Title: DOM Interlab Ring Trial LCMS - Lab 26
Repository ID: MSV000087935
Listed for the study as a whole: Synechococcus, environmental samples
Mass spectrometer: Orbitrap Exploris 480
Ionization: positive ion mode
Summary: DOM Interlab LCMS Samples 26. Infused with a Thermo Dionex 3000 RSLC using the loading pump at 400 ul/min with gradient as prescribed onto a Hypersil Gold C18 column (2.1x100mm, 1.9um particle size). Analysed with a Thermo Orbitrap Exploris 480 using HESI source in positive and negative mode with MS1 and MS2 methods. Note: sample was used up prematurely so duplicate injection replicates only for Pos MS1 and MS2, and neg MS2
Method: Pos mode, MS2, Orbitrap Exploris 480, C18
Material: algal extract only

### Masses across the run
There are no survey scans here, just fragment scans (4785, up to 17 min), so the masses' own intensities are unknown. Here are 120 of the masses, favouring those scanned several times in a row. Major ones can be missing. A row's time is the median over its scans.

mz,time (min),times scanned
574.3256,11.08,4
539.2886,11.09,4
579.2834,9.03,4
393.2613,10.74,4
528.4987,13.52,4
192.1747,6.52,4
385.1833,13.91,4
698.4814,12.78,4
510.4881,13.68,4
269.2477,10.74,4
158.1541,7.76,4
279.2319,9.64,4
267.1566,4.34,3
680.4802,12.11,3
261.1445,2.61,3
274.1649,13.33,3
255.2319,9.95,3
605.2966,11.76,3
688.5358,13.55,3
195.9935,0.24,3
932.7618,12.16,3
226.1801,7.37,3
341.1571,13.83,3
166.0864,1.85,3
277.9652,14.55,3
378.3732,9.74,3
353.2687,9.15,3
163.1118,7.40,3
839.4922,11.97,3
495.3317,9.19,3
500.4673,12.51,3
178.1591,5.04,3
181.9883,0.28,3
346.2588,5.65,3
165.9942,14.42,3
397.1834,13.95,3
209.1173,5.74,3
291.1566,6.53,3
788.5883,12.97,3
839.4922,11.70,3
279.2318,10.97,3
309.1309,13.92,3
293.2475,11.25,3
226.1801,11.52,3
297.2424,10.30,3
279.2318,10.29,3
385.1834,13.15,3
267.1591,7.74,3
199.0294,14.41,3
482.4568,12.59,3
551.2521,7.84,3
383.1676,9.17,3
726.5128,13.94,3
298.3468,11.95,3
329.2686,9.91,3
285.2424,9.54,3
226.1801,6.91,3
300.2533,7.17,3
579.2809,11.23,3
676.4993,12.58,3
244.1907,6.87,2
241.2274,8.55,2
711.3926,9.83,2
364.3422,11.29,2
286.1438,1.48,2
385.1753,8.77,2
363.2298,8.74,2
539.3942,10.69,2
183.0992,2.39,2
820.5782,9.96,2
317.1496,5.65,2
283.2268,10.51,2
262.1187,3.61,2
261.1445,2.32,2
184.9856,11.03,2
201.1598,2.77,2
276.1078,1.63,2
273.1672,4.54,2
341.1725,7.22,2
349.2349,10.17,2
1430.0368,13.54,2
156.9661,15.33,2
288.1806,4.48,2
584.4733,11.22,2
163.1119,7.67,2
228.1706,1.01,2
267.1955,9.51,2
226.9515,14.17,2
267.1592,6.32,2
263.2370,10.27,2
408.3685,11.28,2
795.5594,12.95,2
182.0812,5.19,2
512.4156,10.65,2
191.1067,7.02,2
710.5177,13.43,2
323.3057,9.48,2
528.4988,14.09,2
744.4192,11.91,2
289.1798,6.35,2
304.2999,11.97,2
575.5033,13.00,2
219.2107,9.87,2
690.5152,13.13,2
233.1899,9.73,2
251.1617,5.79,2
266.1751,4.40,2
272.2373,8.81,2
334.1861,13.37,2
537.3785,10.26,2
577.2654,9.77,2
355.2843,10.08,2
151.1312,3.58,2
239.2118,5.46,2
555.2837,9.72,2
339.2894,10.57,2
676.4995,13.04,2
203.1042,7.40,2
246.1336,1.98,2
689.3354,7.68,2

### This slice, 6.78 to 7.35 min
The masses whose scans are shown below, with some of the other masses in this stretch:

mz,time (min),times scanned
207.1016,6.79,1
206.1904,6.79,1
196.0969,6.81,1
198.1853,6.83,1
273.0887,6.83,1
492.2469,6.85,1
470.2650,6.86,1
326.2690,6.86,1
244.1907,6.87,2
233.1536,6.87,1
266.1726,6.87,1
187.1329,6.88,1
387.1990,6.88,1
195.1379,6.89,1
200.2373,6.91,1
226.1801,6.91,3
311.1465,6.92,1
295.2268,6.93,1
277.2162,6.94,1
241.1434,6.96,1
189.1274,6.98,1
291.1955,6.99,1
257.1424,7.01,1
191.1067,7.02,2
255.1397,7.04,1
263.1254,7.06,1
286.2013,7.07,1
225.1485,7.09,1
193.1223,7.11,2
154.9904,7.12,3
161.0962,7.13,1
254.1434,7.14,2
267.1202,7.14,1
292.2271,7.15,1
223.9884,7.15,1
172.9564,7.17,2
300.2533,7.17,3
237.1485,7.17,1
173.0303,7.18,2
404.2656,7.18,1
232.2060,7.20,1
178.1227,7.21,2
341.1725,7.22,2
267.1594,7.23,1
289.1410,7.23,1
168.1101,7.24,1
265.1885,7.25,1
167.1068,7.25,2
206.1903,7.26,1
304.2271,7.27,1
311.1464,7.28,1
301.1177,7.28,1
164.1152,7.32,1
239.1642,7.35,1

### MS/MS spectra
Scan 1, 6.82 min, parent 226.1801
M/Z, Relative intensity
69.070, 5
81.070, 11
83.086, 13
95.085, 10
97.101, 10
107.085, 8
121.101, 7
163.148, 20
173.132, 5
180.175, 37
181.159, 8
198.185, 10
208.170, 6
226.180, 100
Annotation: Composition C13H24NO2+; not identified further. Confidence 1.00.
Peak assignments:
  226.180 C13H24NO2+ precursor
  208.170 C13H22NO+ (H2O lost)
  198.185 C12H24NO+ (CO lost)
  181.159 C12H21O+ (CH3NO lost)
  180.175 C12H22N+ (CH2O2 lost)
  173.132 C13H17+ (2 H2O + NH3 lost)
  163.148 C12H19+ (CH5NO2 lost)
  121.101 C9H13+
  107.085 C8H11+
  97.101 C7H13+
  95.085 C7H11+
  83.086 C6H11+
  81.070 C6H9+
  69.070 C5H9+

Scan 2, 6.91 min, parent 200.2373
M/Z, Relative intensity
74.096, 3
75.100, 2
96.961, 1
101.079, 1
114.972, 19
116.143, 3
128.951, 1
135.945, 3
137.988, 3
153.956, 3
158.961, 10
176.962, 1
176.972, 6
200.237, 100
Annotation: Ion formula probably C13H30N+. The call may need more than this one scan.

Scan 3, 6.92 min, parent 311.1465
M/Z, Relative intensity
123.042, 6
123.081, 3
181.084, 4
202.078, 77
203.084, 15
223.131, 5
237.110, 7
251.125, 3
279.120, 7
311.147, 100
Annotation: Ion formula probably C14H24NaO6+. This ion alone may not settle the call.

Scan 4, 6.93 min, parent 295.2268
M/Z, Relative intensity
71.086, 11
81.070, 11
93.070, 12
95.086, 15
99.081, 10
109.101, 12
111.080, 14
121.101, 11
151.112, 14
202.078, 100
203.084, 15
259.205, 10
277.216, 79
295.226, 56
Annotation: Likely formula C18H30O3 ([M+H]+, ion C18H31O3+). Confidence 0.91.
Peak assignments:
  295.226 C18H31O3+ precursor
  277.216 C18H29O2+ (H2O lost)
  259.205 C18H27O+ (2 H2O lost)
  151.112 C10H15O+
  121.101 C9H13+
  111.080 C7H11O+
  109.101 C8H13+
  99.081 C6H11O+
  95.086 C7H11+
  93.070 C7H9+
  81.070 C6H9+
  71.086 C5H11+

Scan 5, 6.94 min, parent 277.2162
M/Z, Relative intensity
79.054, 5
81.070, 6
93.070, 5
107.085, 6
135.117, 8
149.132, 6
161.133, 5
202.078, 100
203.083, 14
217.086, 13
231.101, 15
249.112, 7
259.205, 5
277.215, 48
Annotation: Likely formula C18H28O2 ([M+H]+, ion C18H29O2+). Much of the strong signal is not assigned to this ion.

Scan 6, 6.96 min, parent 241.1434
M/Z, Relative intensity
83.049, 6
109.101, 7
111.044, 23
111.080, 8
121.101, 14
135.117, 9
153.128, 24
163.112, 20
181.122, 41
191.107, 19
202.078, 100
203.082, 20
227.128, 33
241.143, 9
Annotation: Likely formula C13H20O4 ([M+H]+, ion C13H21O4+). Confidence 0.90.
Peak assignments:
  241.143 C13H21O4+ precursor
  227.128 C12H19O4+ (CH2 lost)
  191.107 C12H15O2+
  181.122 C11H17O2+ (C2H4O2 lost)
  163.112 C11H15O+ (C2H6O3 lost)
  153.128 C10H17O+ (C3H4O3 lost)
  135.117 C10H15+
  121.101 C9H13+
  111.080 C7H11O+
  111.044 C6H7O2+
  109.101 C8H13+
  83.049 C5H7O+

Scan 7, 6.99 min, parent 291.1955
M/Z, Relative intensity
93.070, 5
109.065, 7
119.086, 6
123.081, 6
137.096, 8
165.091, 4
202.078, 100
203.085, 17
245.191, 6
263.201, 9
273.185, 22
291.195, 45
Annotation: Composition C18H27O3+; not identified further.

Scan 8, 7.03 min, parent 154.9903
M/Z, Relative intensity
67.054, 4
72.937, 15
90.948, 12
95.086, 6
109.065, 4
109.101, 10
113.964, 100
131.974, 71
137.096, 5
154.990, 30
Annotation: Likely iron adduct ion: FeC4H7N2O+. Confidence 0.92.

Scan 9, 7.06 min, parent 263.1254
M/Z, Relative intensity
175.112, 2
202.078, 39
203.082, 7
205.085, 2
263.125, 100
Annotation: Composition C13H20NaO4+; not identified further. This ion alone may not settle the call.

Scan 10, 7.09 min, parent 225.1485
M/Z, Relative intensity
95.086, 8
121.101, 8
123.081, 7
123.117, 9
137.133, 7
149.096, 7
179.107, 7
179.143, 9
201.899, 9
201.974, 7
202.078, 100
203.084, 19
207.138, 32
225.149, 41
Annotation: Likely formula C13H20O3 ([M+H]+, ion C13H21O3+). Much of the strong signal is not assigned to this ion.

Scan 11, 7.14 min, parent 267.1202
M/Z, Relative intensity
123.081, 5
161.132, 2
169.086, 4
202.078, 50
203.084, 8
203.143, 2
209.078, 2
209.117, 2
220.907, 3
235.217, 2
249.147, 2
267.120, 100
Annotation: Ion formula probably C12H20NaO5+.

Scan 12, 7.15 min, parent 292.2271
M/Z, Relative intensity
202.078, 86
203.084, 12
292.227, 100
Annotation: Ion formula probably C18H30NO2+.

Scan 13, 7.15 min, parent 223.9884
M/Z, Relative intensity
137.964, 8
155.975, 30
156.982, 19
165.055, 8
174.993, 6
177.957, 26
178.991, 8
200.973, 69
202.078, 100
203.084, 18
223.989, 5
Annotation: Likely metal adduct ion. Confidence 0.80.

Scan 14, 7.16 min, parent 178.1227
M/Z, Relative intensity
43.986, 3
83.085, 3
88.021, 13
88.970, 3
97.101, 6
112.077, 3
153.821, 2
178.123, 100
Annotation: Ion formula probably C11H16NO+.

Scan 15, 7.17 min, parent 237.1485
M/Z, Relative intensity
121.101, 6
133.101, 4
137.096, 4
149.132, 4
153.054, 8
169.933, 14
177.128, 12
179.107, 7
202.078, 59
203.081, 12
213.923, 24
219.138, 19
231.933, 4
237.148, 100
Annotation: Likely formula C14H20O3 ([M+H]+, ion C14H21O3+).

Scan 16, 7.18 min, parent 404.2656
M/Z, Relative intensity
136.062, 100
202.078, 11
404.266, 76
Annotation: Likely formula C21H33N5O3 ([M+H]+, ion C21H34N5O3+). Confidence 0.85.
Peak assignments:
  404.266 C21H34N5O3+ precursor
  136.062 C5H6N5+
Structure candidates for C21H33N5O3 [M+H]+, most likely first:
  O=C(O)CCCCCCCCCCCCCCC(=O)Nc1ncnc2nc[nH]c12 (in silico) (0.23)
  not listed (0.77)

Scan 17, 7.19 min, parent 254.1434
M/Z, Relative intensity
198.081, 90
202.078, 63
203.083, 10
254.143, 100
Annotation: Likely Irgarol, CSc1nc(NC2CC2)nc(NC(C)(C)C)n1 (C11H19N5S, [M+H]+). Confidence 0.84.
Peak assignments:
  254.143 C11H20N5S+ precursor
  198.081 C7H12N5S+ (*Nc1nc(NC2CC2)nc(SC)n1)
Structure candidates for C11H19N5S [M+H]+, most likely first:
  Irgarol, CSc1nc(NC2CC2)nc(NC(C)(C)C)n1 (0.84)
  not listed (0.16)

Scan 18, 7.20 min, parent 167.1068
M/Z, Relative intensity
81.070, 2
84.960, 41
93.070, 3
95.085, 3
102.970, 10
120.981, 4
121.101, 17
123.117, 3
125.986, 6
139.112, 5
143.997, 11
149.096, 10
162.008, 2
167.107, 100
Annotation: Ion formula probably C10H15O2+.

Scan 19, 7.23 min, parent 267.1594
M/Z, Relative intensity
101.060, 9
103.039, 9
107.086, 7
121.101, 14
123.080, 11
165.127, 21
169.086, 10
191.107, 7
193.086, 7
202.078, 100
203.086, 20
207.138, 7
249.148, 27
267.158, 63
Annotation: Likely formula C15H22O4 ([M+H]+, ion C15H23O4+).

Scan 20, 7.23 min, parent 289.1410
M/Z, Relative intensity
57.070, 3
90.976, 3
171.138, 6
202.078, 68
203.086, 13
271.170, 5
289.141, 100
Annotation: Elutes with scan 19, and together they fit one molecule, C15H22O4, as [M+H]+ there and [M+Na]+ here. The ion is then C15H22NaO4+.

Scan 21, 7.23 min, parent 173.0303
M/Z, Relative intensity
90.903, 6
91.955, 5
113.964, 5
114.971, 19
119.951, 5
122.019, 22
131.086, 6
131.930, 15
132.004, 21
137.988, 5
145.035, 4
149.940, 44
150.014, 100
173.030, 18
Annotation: Likely inorganic or metal-containing ion. A better scan would help confirm this. Confidence 0.78.

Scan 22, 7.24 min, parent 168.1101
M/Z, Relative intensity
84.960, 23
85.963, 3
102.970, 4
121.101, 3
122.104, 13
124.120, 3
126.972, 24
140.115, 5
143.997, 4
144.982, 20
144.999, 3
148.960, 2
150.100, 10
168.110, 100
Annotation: Composition C10H15O2+; not identified further. What was isolated is the M+1 isotope of that ion.

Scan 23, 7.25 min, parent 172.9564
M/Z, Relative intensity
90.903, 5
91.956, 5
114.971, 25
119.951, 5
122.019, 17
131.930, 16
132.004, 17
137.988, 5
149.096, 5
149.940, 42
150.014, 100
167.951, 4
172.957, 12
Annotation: Likely inorganic or metal-containing ion. Confidence 0.80.

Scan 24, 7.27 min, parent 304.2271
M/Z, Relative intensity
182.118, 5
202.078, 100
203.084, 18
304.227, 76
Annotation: Ion formula probably C19H30NO2+. Much of the strong signal is not assigned to this ion.

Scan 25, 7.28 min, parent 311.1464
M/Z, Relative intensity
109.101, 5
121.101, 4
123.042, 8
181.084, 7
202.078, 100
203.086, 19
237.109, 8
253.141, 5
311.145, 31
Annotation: Ion formula probably C14H24NaO6+. This ion alone may not settle the call. Much of the strong signal is not assigned to this ion.

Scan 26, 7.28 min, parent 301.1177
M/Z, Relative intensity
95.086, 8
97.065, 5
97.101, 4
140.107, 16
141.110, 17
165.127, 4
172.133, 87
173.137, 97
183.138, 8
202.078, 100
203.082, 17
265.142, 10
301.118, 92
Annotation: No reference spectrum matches. Formula: undetermined. Fragments with one fitting formula: 140.107 C8H14NO+, 97.065 C6H9O+, 95.086 C7H11+.

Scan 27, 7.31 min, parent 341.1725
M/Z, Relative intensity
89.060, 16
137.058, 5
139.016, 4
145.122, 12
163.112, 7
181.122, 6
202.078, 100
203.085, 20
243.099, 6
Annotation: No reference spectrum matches. Tentative formulas, best first: C19H26NaO4+ 0.09. Fragments with one fitting formula: 163.112 C11H15O+, 145.122 C8H17O2+, 89.060 C4H9O2+. Often a marker: 89.060 (polyethylene glycol unit); isomers are possible.

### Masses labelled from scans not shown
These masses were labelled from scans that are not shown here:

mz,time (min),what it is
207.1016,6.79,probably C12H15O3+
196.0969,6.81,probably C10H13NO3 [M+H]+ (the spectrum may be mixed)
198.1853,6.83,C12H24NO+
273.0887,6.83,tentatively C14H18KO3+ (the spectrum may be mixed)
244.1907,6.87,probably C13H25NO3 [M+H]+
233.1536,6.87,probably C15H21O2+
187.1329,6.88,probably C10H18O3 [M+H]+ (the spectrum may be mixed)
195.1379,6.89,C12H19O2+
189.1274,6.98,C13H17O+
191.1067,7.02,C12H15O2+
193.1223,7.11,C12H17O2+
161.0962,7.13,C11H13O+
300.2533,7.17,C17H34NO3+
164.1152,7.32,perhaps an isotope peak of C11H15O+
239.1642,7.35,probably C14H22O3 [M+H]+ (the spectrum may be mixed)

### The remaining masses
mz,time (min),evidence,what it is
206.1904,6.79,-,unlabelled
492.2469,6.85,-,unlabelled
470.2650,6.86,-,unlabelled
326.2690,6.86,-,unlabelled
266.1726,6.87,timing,probably [M+Na]+ of the molecule that gives 244.1907 (C13H25NO3)
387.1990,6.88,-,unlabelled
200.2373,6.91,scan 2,tentatively C13H30N+
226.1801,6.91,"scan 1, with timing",probably [M+H-H2O]+ of the molecule that gives 244.1907 (C13H25NO3)
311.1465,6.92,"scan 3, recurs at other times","tentatively C14H24NaO6+ (perhaps background, or a peak's tail)"
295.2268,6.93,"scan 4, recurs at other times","probably C18H30O3 [M+H]+ (perhaps background, or a peak's tail)"
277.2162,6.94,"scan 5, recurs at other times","probably C18H28O2 [M+H]+ (the spectrum may be mixed) (perhaps background, or a peak's tail)"
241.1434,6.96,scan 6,probably C13H20O4 [M+H]+
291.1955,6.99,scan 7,probably C18H27O3+
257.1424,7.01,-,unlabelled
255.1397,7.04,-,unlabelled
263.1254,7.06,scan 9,probably C13H20NaO4+
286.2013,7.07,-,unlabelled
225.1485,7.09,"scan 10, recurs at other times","probably C13H20O3 [M+H]+ (the spectrum may be mixed) (perhaps background, or a peak's tail)"
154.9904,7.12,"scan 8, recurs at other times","probably an iron adduct ion (perhaps background, or a peak's tail)"
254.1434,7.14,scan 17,"likely Irgarol, C11H19N5S [M+H]+"
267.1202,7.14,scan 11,tentatively C12H20NaO5+
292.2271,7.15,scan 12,tentatively C18H30NO2+
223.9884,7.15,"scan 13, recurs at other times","probably a metal adduct ion (perhaps background, or a peak's tail)"
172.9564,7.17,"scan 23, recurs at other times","probably an inorganic or metal-containing ion (perhaps background, or a peak's tail)"
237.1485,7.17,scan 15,probably C14H20O3 [M+H]+
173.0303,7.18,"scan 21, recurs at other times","probably an inorganic or metal-containing ion (perhaps background, or a peak's tail)"
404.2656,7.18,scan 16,probably C21H33N5O3 [M+H]+
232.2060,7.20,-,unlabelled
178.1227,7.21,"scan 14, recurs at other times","tentatively C11H16NO+ (perhaps background, or a peak's tail)"
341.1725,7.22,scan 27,unlabelled
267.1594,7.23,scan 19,probably C15H22O4 [M+H]+
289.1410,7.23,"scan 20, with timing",probably [M+Na]+ of the molecule that gives 267.1594 (C15H22O4)
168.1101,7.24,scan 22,perhaps an isotope peak of C10H15O2+
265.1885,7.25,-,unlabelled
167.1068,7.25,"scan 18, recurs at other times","tentatively C10H15O2+ (perhaps background, or a peak's tail)"
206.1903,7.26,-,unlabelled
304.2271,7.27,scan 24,tentatively C19H30NO2+ (the spectrum may be mixed)
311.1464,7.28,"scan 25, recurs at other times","tentatively C14H24NaO6+ (the spectrum may be mixed) (perhaps background, or a peak's tail)"
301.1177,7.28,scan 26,unlabelled

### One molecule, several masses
- At 6.87 min, 3 masses probably come from one molecule, C13H25NO3: 244.1907 [M+H]+, 266.1726 [M+Na]+ and 226.1801 [M+H-H2O]+.
- At 7.23 min, 2 masses probably come from one molecule, C15H22O4: 267.1594 [M+H]+ and 289.1410 [M+Na]+.